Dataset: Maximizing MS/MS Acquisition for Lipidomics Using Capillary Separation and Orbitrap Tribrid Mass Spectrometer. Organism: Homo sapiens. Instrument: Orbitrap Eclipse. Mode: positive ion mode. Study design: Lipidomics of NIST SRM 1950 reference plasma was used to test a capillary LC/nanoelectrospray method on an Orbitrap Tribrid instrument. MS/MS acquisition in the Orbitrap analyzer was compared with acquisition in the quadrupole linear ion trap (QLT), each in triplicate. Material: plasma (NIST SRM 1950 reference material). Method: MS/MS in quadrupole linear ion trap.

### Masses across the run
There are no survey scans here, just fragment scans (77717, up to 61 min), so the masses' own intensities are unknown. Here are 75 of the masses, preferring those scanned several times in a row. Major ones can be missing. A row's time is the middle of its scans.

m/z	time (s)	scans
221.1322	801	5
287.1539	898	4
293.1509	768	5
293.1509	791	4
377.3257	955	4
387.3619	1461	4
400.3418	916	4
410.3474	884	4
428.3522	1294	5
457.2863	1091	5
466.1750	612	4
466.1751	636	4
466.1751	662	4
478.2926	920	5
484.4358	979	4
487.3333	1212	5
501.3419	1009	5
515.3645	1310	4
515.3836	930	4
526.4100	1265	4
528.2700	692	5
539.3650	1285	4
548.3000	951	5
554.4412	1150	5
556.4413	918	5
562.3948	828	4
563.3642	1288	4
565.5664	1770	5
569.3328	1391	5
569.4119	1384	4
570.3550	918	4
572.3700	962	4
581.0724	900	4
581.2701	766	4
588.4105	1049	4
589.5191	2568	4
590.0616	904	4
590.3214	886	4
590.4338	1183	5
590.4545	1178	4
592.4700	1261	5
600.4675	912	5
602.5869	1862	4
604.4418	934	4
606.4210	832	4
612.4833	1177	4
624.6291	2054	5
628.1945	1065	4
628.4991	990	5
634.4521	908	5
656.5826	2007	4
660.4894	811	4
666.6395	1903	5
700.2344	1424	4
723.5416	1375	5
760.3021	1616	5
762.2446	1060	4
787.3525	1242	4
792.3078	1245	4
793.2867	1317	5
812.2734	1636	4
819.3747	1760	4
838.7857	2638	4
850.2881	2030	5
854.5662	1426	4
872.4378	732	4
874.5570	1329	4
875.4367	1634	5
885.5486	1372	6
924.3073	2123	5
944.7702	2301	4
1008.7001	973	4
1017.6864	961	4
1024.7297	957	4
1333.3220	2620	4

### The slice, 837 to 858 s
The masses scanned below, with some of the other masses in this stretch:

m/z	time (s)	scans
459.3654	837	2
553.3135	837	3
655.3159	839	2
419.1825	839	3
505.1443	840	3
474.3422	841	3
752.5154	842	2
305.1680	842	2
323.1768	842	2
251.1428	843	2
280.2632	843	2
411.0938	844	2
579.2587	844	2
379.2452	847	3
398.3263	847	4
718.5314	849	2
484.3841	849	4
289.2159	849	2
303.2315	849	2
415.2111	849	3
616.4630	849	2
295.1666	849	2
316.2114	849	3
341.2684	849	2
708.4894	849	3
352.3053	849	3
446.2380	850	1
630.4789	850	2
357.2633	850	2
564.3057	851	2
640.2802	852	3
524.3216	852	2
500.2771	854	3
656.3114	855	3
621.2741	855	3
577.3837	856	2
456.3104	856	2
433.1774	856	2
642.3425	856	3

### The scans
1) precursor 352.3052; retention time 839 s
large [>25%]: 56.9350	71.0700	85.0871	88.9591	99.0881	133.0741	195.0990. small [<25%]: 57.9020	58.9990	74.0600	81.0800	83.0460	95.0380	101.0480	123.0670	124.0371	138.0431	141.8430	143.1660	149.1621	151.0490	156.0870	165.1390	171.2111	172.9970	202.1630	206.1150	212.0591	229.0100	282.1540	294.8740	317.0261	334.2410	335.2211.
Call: Best ion formula, uncertain: C18H42NO5+. A better scan would help confirm this.

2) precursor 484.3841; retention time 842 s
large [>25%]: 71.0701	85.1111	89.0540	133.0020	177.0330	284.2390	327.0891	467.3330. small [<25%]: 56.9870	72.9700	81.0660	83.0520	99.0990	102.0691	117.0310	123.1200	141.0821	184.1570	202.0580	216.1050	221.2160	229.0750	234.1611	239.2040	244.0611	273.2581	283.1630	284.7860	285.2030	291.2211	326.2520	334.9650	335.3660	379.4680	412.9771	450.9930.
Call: Ion formula C24H54NO8+; adduct and structure open. A better scan would help confirm this. Much of the strong signal is not assigned to this ion.

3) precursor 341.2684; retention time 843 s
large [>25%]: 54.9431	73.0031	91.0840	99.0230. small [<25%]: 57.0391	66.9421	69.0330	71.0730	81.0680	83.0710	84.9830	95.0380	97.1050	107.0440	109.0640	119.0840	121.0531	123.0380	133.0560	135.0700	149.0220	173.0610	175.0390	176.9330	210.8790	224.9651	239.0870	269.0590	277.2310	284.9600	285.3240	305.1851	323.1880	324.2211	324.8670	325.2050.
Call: Best ion formula, uncertain: C20H37O4+. Much of the strong signal is not assigned to this ion.

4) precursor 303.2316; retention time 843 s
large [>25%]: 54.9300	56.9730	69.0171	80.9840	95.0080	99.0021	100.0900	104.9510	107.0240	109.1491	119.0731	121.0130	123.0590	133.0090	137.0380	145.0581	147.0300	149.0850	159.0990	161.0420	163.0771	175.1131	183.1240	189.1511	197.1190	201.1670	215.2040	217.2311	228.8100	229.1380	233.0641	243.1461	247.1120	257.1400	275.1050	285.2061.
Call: Best ion formula, uncertain: C20H31O2+. A better scan would help confirm this.

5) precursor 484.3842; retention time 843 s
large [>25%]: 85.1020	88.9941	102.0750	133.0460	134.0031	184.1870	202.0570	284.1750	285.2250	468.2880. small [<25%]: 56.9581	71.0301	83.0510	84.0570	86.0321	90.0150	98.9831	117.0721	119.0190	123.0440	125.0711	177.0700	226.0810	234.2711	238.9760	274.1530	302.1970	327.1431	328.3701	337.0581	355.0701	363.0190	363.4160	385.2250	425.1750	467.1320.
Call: Ion formula C24H54NO8+; adduct and structure open. A better scan would help confirm this. Much of the strong signal is not assigned to this ion.

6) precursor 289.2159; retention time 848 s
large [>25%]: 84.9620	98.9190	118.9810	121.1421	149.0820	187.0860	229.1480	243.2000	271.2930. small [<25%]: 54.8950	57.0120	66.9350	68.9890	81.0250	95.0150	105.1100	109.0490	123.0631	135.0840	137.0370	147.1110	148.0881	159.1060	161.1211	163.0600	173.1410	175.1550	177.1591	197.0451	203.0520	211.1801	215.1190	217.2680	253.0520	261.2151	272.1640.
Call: Best ion formula, uncertain: C19H29O2+. A better scan would help confirm this. Much of the strong signal is not assigned to this ion.

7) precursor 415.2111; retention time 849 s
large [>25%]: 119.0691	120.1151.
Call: Best ion formula, uncertain: C24H31O6+. A better scan would help confirm this. Confidence 0.80.
Chance of each structure:
Schizandrin, COc1cc2c(c(OC)c1OC)-c1c(cc(OC)c(OC)c1OC)CC(C)(O)C(C)C2 as [M+H-H2O]+: 0.13
Dimethyldibenzylidene sorbitol, Cc1ccc(C2OC3COC(c4ccc(C)c(C)c4)OC3C(C(O)CO)O2)cc1C as [M+H]+: 0.03
something else: 0.84

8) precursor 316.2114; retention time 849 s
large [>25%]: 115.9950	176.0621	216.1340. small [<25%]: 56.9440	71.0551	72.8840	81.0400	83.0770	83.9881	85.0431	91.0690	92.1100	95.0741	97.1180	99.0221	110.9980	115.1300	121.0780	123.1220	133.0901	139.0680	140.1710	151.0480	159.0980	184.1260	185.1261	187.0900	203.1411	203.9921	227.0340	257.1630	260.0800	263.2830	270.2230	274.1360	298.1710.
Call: Best ion formula, uncertain: C16H30NO5+. A better scan would help confirm this.

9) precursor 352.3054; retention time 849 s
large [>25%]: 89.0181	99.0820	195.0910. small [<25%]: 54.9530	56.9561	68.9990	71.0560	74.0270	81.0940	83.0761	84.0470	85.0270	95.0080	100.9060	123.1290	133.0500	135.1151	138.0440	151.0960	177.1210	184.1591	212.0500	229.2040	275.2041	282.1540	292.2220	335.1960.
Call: Ion formula C18H42NO5+; adduct and structure open. A better scan would help confirm this. Much of the strong signal is not assigned to this ion.

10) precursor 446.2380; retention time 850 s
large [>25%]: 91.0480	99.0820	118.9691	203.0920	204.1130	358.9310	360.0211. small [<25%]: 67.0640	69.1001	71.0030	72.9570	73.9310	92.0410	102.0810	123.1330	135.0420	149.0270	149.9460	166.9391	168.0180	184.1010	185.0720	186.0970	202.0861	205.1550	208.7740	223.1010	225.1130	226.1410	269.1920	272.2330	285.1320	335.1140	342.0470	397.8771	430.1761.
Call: Best ion formula, uncertain: C21H36NO9+. A better scan would help confirm this. Much of the strong signal is not assigned to this ion.

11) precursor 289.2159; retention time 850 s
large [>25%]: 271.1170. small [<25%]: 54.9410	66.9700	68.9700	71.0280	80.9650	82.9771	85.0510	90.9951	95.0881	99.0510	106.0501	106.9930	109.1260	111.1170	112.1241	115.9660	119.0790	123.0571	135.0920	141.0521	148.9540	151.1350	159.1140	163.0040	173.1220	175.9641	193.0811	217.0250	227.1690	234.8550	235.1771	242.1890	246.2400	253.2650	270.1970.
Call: Best ion formula, uncertain: C19H29O2+. A better scan would help confirm this. Much of the strong signal is not assigned to this ion.

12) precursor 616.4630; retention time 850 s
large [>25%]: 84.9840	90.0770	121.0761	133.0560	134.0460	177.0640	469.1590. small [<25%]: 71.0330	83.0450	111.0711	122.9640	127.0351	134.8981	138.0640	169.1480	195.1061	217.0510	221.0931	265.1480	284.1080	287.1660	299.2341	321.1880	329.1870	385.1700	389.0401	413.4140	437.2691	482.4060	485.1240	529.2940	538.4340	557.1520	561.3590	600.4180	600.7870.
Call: Not annotated.

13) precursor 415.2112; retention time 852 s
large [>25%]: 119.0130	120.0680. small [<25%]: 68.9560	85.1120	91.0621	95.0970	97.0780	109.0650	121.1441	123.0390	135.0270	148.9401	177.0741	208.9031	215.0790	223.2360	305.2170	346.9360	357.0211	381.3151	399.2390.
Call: Best ion formula, uncertain: C24H31O6+. Much of the strong signal is not assigned to this ion.

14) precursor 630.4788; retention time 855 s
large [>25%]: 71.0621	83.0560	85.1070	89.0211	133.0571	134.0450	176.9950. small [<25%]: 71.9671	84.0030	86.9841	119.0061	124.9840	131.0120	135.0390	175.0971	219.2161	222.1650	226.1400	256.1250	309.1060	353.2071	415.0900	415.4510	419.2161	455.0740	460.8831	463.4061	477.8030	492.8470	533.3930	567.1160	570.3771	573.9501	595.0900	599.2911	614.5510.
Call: Ion formula C31H68NO11+; adduct and structure open. A better scan would help confirm this. Much of the strong signal is not assigned to this ion.

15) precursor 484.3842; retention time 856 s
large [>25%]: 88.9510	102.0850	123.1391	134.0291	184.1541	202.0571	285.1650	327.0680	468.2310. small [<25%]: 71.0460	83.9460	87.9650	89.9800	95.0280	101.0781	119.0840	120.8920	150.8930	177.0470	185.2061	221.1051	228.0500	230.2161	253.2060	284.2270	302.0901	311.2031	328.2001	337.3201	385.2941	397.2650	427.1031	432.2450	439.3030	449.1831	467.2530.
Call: Ion formula C24H54NO8+; adduct and structure open. A better scan would help confirm this. Much of the strong signal is not assigned to this ion.

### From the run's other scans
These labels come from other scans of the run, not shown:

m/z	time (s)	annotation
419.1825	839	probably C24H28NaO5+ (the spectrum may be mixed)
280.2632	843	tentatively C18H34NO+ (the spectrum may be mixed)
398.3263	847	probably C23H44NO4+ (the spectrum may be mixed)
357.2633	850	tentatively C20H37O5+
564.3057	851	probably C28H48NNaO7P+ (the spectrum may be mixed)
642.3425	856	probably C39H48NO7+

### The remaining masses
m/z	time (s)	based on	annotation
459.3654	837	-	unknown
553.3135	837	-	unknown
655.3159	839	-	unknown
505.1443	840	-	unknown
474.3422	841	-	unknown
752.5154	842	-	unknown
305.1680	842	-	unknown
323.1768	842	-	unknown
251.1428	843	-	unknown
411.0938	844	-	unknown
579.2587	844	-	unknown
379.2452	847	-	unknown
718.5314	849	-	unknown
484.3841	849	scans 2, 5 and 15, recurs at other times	probably C24H54NO8+ (the spectrum may be mixed) (perhaps background, or a peak's tail)
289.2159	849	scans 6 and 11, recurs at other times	tentatively C19H29O2+ (the spectrum may be mixed) (perhaps background, or a peak's tail)
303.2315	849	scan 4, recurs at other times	tentatively C20H31O2+ (perhaps background, or a peak's tail)
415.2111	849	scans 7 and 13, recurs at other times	tentatively C24H31O6+ (perhaps background, or a peak's tail)
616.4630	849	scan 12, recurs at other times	unknown (perhaps background, or a peak's tail)
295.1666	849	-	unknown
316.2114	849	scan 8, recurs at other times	tentatively C16H30NO5+ (perhaps background, or a peak's tail)
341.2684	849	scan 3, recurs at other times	tentatively C20H37O4+ (the spectrum may be mixed) (perhaps background, or a peak's tail)
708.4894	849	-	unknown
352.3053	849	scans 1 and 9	tentatively C18H42NO5+
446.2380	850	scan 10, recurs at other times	tentatively C21H36NO9+ (the spectrum may be mixed) (perhaps background, or a peak's tail)
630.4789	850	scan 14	probably C31H68NO11+ (the spectrum may be mixed)
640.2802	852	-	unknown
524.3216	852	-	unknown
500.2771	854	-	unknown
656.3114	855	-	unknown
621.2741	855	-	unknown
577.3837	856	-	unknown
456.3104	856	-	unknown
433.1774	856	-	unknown